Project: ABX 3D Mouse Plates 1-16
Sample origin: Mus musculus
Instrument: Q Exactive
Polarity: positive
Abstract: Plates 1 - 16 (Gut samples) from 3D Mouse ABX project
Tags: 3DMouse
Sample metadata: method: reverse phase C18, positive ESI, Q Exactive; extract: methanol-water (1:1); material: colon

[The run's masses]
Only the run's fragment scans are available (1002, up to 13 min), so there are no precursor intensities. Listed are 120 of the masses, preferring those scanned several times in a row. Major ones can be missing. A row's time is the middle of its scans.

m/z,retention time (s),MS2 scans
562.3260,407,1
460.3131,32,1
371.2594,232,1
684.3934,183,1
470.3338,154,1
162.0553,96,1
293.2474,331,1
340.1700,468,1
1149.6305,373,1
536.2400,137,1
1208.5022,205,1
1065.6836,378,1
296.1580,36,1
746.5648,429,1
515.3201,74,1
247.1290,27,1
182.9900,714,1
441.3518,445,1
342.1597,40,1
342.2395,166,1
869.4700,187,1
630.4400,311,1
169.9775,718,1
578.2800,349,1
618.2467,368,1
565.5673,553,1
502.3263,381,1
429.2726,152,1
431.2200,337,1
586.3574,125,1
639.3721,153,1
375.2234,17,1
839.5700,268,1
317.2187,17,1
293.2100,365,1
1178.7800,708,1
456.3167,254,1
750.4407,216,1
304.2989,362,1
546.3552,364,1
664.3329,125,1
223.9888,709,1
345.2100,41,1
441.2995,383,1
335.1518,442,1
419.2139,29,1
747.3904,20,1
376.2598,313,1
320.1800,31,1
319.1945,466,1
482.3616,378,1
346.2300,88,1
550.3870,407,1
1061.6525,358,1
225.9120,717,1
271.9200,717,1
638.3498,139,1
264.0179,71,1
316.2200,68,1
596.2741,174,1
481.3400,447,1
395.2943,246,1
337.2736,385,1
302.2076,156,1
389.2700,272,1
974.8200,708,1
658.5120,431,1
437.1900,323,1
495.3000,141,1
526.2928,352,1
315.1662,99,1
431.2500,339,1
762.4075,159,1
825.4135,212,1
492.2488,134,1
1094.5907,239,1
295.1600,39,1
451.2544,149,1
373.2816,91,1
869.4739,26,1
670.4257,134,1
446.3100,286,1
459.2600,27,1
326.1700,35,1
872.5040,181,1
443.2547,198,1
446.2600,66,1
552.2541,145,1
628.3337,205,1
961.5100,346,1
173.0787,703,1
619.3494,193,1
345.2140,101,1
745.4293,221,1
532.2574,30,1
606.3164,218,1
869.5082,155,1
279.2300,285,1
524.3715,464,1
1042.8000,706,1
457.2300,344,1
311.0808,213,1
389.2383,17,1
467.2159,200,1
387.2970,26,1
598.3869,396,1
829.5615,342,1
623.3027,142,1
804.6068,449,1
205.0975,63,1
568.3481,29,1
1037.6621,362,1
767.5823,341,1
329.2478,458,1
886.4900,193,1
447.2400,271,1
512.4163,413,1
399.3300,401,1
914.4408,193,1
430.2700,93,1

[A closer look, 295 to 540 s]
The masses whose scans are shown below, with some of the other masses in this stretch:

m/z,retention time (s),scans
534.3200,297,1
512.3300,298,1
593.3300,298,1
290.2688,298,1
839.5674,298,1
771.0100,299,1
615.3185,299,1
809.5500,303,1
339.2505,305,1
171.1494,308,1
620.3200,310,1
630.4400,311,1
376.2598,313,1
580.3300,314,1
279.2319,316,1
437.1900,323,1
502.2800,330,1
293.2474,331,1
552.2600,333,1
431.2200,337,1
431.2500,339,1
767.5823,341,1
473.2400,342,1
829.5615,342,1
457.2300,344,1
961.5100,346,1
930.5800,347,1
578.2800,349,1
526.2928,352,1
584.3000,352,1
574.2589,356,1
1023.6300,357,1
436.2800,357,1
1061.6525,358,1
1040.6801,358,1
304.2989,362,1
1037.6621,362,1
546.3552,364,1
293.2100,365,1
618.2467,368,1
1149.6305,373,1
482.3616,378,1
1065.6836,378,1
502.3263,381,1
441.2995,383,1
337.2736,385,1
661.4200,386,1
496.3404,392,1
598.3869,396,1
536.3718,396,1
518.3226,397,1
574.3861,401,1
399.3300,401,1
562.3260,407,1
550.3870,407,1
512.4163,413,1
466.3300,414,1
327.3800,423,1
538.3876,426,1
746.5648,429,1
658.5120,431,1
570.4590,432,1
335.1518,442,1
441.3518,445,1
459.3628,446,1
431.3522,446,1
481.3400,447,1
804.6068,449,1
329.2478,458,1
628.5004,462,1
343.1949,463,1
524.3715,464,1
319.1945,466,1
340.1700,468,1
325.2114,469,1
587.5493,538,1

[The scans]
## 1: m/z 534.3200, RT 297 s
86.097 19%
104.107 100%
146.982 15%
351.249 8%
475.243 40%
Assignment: A weak lead: LPC 16:0;O, C24H50NO8P, [M+Na]+.
Assigned peaks: m/z 475.243 C21H41NaO8P+ (loss of C3H9N) | m/z 146.982 C2H5NaO4P+ | m/z 104.107 C5H14NO+ | m/z 86.097 C5H12N+

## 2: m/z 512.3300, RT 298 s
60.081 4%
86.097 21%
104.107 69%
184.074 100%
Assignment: Fragments with one fitting formula: 104.107 C5H14NO+, 86.097 C5H12N+. Commonly read as 104.107 (choline), though other structures fit.

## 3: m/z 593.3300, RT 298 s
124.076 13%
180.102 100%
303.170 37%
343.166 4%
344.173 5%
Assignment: [M+H]+ of C33H44N4O6, probably Urobilinogen, CCC1=C(C)C(Cc2[nH]c(Cc3[nH]c(CC4NC(=O)C(C)=C4CC)c(C)c3CCC(=O)O)c(CCC(=O)O)c2C)NC1=O. Likely class: Tetrapyrroles and derivatives.
Chance of each structure for C33H44N4O6 [M+H]+: Urobilinogen, CCC1=C(C)C(Cc2[nH]c(Cc3[nH]c(CC4NC(=O)C(C)=C4CC)c(C)c3CCC(=O)O)c(CCC(=O)O)c2C)NC1=O: 70% | CCC1=C(C)C(Cc2[nH]c(Cc3[nH]c(CC4NC(=O)C(CC)=C4C)c(C)c3CCC(=O)O)c(CCC(=O)O)c2C)NC1=O: 6% | something else: 24%
Assigned peaks: m/z 343.166 C19H23N2O4+ | m/z 303.170 C17H23N2O3+ | m/z 180.102 C10H14NO2+ | m/z 124.076 C7H10NO+

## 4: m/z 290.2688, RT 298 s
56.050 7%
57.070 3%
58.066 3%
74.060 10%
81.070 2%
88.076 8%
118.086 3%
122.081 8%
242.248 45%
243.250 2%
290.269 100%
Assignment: Likely formula C16H35NO3 ([M+H]+, ion C16H36NO3+). Likely class: Organonitrogen compounds.
Chance of each structure for C16H35NO3 [M+H]+: N,N-bis(2-hydroxyethyl)dodecan-1-amine oxide, CCCCCCCCCCCC[N+]([O-])(CCO)CCO: 49% | something else: 51%
Assigned peaks: m/z 290.269 C16H36NO3+ precursor | m/z 242.248 C15H32NO+ (loss of CH4O2) | m/z 122.081 C4H12NO3+ (loss of C12H24) | m/z 118.086 C5H12NO2+ (loss of C11H24O) | m/z 88.076 C4H10NO+ | m/z 81.070 C6H9+ | m/z 74.060 C3H8NO+ | m/z 58.066 C3H8N+ | m/z 57.070 C4H9+ | m/z 56.050 C3H6N+

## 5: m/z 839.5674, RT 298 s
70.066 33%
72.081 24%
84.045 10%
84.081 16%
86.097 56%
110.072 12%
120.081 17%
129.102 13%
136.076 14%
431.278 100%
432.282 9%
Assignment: Fragments with one fitting formula: 136.076 C8H10NO+, 120.081 C8H10N+, 110.072 C5H8N3+, 86.097 C5H12N+, 84.081 C5H10N+, 84.045 C4H6NO+, 72.081 C4H10N+, 70.066 C4H8N+. Commonly read as 120.081 (phenylalanine immonium), 86.097 (leucine or isoleucine immonium), 84.081 (lysine or pipecolate immonium), though other structures fit.

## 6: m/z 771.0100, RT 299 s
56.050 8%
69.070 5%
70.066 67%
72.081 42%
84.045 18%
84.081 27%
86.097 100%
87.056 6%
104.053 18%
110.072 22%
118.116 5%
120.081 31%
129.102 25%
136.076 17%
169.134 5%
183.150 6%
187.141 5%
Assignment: Fragments with one fitting formula: 169.134 C9H17N2O+, 136.076 C8H10NO+, 120.081 C8H10N+, 87.056 C3H7N2O+, 86.097 C5H12N+, 84.081 C5H10N+, 84.045 C4H6NO+, 72.081 C4H10N+, 70.066 C4H8N+, 56.050 C3H6N+. Commonly read as 136.076 (tyrosine immonium), 120.081 (phenylalanine immonium), 86.097 (leucine or isoleucine immonium), though other structures fit.

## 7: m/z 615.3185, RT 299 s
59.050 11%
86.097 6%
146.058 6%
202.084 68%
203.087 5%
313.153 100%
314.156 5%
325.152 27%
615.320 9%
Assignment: [M+Na]+ of C33H44N4O6, probably Urobilinogen, CCC1=C(C)C(Cc2[nH]c(Cc3[nH]c(CC4NC(=O)C(C)=C4CC)c(C)c3CCC(=O)O)c(CCC(=O)O)c2C)NC1=O. Likely class: Tetrapyrroles and derivatives.
Chance of each structure for C33H44N4O6 [M+Na]+: Urobilinogen, CCC1=C(C)C(Cc2[nH]c(Cc3[nH]c(CC4NC(=O)C(C)=C4CC)c(C)c3CCC(=O)O)c(CCC(=O)O)c2C)NC1=O: 72% | CCC1=C(C)C(Cc2[nH]c(Cc3[nH]c(CC4NC(=O)C(CC)=C4C)c(C)c3CCC(=O)O)c(CCC(=O)O)c2C)NC1=O: 8% | something else: 20%
Assigned peaks: m/z 615.320 C33H44N4NaO6+ precursor | m/z 202.084 C10H13NNaO2+ | m/z 146.058 C7H9NNaO+ | m/z 86.097 C5H12N+ | m/z 59.050 C3H7O+

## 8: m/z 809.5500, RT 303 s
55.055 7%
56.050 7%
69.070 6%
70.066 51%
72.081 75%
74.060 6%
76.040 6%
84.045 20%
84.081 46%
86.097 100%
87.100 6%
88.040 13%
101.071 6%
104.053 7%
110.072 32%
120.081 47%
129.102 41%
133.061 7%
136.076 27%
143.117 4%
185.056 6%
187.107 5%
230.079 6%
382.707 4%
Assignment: Fragments with one fitting formula: 136.076 C8H10NO+, 120.081 C8H10N+, 110.072 C5H8N3+, 101.071 C4H9N2O+, 88.040 C3H6NO2+, 86.097 C5H12N+, 84.081 C5H10N+, 84.045 C4H6NO+, 76.040 C2H6NO2+, 74.060 C3H8NO+, 72.081 C4H10N+, 70.066 C4H8N+, 69.070 C5H9+, 56.050 C3H6N+, 55.055 C4H7+. Commonly read as 136.076 (tyrosine immonium), 120.081 (phenylalanine immonium), 110.072 (histidine immonium), though other structures fit.

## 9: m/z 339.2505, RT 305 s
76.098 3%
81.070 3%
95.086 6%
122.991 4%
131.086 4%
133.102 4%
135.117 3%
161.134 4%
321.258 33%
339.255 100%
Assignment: Fragments with one fitting formula: 135.117 C10H15+, 133.102 C10H13+, 131.086 C10H11+, 95.086 C7H11+, 81.070 C6H9+.

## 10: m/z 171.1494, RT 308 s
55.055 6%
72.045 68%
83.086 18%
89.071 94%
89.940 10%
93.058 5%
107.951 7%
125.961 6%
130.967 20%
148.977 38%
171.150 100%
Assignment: [M+H]+ of C9H18N2O; a weak lead is 3-Cyclohexyl-1,1-dimethylurea, CN(C)C(=O)NC1CCCCC1 or something close to it.
Chance of each structure for C9H18N2O [M+H]+: 3-Cyclohexyl-1,1-dimethylurea, CN(C)C(=O)NC1CCCCC1: 35% | something else: 65%
Assigned peaks: m/z 171.150 C9H19N2O+ precursor | m/z 89.071 C3H9N2O+ (loss of C6H10) | m/z 83.086 C6H11+ (loss of C3H8N2O) | m/z 72.045 C3H6NO+ (loss of C6H13N) | m/z 55.055 C4H7+ (loss of C5H12N2O)

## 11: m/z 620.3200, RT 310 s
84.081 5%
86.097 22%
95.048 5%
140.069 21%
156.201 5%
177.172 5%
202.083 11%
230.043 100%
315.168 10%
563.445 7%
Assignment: Fragments with one fitting formula: 86.097 C5H12N+, 84.081 C5H10N+. Commonly read as 86.097 (leucine or isoleucine immonium), though other structures fit.

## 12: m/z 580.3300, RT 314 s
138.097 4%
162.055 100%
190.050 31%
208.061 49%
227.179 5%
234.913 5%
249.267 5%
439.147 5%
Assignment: Formula candidates: C31H50NO7S+ 0.64. If right, neutral C31H49NO7S, [M+H]+. Under C31H50NO7S+: peaks explained: 227.179 C17H23+, 208.061 C10H10NO4+, 190.050 C10H8NO3+, 162.055 C9H8NO2+.

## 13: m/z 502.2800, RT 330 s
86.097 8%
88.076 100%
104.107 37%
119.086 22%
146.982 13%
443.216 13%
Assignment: Fragments with one fitting formula: 119.086 C9H11+, 104.107 C5H14NO+, 88.076 C4H10NO+, 86.097 C5H12N+. Commonly read as 104.107 (choline), though other structures fit.

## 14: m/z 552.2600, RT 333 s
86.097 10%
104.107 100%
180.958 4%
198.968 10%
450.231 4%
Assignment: Formula candidates: C26H43NNaO8S+ 0.32. Fragments with one fitting formula: 104.107 C5H14NO+, 86.097 C5H12N+. Commonly read as 104.107 (choline), though other structures fit.

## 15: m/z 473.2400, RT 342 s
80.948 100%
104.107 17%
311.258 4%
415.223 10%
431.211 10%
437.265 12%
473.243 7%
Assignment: Neutral losses: HCl to 437.265. Fragments with one fitting formula: 104.107 C5H14NO+. Commonly read as 104.107 (choline), though other structures fit.

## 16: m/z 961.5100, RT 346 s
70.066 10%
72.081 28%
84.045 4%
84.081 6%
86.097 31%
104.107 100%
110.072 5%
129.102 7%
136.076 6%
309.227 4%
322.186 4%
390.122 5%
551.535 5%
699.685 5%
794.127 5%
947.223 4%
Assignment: Fragments with one fitting formula: 136.076 C8H10NO+, 110.072 C5H8N3+, 104.107 C5H14NO+, 86.097 C5H12N+, 84.081 C5H10N+, 72.081 C4H10N+, 70.066 C4H8N+. Commonly read as 104.107 (choline), though other structures fit.

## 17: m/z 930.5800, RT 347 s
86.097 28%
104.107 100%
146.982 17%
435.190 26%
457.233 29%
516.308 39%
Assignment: Fragments with one fitting formula: 104.107 C5H14NO+, 86.097 C5H12N+. Commonly read as 104.107 (choline), 86.097 (leucine or isoleucine immonium), though other structures fit.

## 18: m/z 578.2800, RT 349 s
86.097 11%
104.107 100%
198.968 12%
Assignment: Fragments with one fitting formula: 104.107 C5H14NO+, 86.097 C5H12N+. Commonly read as 104.107 (choline), though other structures fit.

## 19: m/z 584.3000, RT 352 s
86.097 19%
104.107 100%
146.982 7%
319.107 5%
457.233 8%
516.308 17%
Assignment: Fragments with one fitting formula: 104.107 C5H14NO+, 86.097 C5H12N+. Commonly read as 104.107 (choline), 86.097 (leucine or isoleucine immonium), though other structures fit.

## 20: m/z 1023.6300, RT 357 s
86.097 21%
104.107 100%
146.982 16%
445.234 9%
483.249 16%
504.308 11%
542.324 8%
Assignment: Fragments with one fitting formula: 104.107 C5H14NO+, 86.097 C5H12N+. Commonly read as 104.107 (choline), 86.097 (leucine or isoleucine immonium), though other structures fit.

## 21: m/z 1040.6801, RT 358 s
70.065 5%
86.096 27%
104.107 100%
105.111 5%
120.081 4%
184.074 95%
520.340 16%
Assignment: Best ion formula, uncertain: C52H101N2O14P2+. The selected precursor is its M+1 isotope peak.

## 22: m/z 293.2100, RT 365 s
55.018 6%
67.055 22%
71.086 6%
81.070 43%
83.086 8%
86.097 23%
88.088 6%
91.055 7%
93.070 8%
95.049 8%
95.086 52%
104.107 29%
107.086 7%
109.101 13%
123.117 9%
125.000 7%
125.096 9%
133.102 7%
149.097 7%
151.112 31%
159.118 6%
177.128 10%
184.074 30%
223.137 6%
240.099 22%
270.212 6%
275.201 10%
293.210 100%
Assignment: Fragments with one fitting formula: 159.118 C12H15+, 149.097 C10H13O+, 133.102 C10H13+, 125.096 C8H13O+, 123.117 C9H15+, 109.101 C8H13+, 107.086 C8H11+, 104.107 C5H14NO+, 95.086 C7H11+, 93.070 C7H9+, 91.055 C7H7+, 88.088 C3H10N3+, 86.097 C5H12N+, 83.086 C6H11+, 81.070 C6H9+, 71.086 C5H11+, 67.055 C5H7+, 55.018 C3H3O+. Commonly read as 104.107 (choline), though other structures fit.

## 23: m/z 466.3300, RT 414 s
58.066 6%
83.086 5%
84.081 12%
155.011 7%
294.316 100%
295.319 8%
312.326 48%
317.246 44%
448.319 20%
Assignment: Likely formula C23H48NO6P ([M+H]+, ion C23H49NO6P+). Likely class: Glycerophospholipids. A better scan would help confirm this.
Assigned peaks: m/z 448.319 C23H47NO5P+ (loss of H2O) | m/z 312.326 C20H42NO+ (loss of C3H7O5P) | m/z 294.316 C20H40N+ (loss of C3H9O6P) | m/z 155.011 C3H8O5P+ | m/z 84.081 C5H10N+ | m/z 83.086 C6H11+ | m/z 58.066 C3H8N+

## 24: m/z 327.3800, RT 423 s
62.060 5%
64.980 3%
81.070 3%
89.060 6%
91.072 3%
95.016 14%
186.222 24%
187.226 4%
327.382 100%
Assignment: Best ion formula, uncertain: C22H48N+. The selected precursor is its M+1 isotope peak.

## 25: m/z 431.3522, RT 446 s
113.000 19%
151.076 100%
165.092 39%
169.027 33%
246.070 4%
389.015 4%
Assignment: Likely formula C28H46O3 ([M+H]+, ion C28H47O3+).
Chance of each structure for C28H46O3 [M+H]+: Cc1c(O)cc2c(c1C)OC(C)(CCCC(C)CCCC(C)CCCC(C)C=O)CC2 (in silico): 8% | Cc1c(O)cc2c(c1C)OC(C)(CCCC(C)CCCC(C)CCCC(C)C)CC2=O: 4% | Cc1c(O)cc2c(c1C)OC(C)(CCCC(C)CCCC(C)CCC1OC1(C)C)CC2 (in silico): 3% | something else: 85%
Assigned peaks: m/z 165.092 C10H13O2+ | m/z 151.076 C9H11O2+

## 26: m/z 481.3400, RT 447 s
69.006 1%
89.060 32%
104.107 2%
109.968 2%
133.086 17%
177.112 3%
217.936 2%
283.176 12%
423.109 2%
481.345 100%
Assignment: Fragments with one fitting formula: 104.107 C5H14NO+, 89.060 C4H9O2+. Commonly read as 89.060 (polyethylene glycol unit), though other structures fit.

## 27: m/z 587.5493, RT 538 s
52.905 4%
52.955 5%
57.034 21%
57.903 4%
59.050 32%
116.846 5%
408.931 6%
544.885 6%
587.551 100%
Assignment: [M+Na]+ of C36H72N2O2; probably N-[2-(hexadecanoylamino)ethyl]octadecanamide, CCCCCCCCCCCCCCCCCC(=O)NCCNC(=O)CCCCCCCCCCCCCCC or a near isomer. Likely class: Fatty Acyls. This ion alone may not settle the call.
Assigned peaks: m/z 587.551 C36H72N2NaO2+ precursor | m/z 59.050 C3H7O+ | m/z 57.034 C3H5O+

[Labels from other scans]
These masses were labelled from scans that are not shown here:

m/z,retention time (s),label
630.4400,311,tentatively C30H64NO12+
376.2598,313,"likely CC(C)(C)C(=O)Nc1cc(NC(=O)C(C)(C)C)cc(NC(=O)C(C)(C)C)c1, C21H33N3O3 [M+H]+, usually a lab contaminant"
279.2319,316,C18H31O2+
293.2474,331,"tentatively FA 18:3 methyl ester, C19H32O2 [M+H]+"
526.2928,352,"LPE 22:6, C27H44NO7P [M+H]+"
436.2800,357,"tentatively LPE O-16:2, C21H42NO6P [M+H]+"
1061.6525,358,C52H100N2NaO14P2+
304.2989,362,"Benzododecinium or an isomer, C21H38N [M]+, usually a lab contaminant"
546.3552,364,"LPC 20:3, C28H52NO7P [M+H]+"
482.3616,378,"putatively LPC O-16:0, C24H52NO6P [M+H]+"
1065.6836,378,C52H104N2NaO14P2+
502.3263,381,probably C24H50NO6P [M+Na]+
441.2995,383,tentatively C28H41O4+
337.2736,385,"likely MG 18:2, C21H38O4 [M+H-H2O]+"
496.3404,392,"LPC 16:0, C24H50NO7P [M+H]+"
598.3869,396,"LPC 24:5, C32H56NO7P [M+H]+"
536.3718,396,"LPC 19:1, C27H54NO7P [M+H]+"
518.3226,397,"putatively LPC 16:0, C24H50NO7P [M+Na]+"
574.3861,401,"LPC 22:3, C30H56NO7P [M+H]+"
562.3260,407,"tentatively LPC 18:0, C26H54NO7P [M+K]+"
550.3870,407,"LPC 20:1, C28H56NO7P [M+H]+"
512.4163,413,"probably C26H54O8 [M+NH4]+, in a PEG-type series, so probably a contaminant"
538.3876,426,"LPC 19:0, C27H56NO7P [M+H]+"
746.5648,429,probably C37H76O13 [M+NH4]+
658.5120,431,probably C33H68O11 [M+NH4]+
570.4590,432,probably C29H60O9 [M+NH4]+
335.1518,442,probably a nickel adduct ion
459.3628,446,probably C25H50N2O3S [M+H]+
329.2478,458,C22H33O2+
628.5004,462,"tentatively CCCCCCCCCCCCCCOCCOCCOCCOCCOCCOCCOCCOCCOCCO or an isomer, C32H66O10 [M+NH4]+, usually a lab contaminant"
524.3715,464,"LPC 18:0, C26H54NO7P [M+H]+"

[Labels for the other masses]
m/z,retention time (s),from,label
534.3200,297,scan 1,"tentatively LPC 16:0;O, C24H50NO8P [M+Na]+"
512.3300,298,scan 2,unknown
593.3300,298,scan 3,"likely Urobilinogen, C33H44N4O6 [M+H]+"
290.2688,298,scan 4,probably C16H35NO3 [M+H]+
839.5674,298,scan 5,unknown
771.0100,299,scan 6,unknown
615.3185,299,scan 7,"likely Urobilinogen, C33H44N4O6 [M+Na]+"
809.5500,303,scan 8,unknown
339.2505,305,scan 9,unknown
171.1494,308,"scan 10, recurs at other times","tentatively 3-Cyclohexyl-1,1-dimethylurea or an isomer, C9H18N2O [M+H]+ (perhaps background, or a peak's tail)"
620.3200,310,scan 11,unknown
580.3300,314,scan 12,unknown
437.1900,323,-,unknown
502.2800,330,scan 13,unknown
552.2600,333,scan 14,unknown
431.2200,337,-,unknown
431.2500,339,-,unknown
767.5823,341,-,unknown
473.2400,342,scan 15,unknown
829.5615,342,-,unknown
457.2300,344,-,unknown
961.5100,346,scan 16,unknown
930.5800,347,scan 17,unknown
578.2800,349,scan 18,unknown
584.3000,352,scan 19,unknown
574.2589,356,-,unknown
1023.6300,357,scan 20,unknown
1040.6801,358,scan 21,perhaps an isotope peak of C52H101N2O14P2+
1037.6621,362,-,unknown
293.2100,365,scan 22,unknown
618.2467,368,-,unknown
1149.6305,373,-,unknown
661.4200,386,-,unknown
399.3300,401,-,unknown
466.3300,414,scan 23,probably C23H48NO6P [M+H]+
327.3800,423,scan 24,perhaps an isotope peak of C22H48N+
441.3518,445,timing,probably [M+H-H2O]+ of the molecule that gives 459.3628 (C25H50N2O3S)
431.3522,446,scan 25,probably C28H46O3 [M+H]+
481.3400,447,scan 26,unknown
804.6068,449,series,"likely a PEG-type polymer or detergent, in a series with steps of C2H4O"
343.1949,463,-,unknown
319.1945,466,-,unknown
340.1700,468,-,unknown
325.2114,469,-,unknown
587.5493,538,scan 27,"likely N-[2-(hexadecanoylamino)ethyl]octadecanamide or an isomer, C36H72N2O2 [M+Na]+, usually a lab contaminant"

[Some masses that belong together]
- At 446 s, 2 masses probably come from one molecule, C25H50N2O3S: 459.3628 [M+H]+ and 441.3518 [M+H-H2O]+.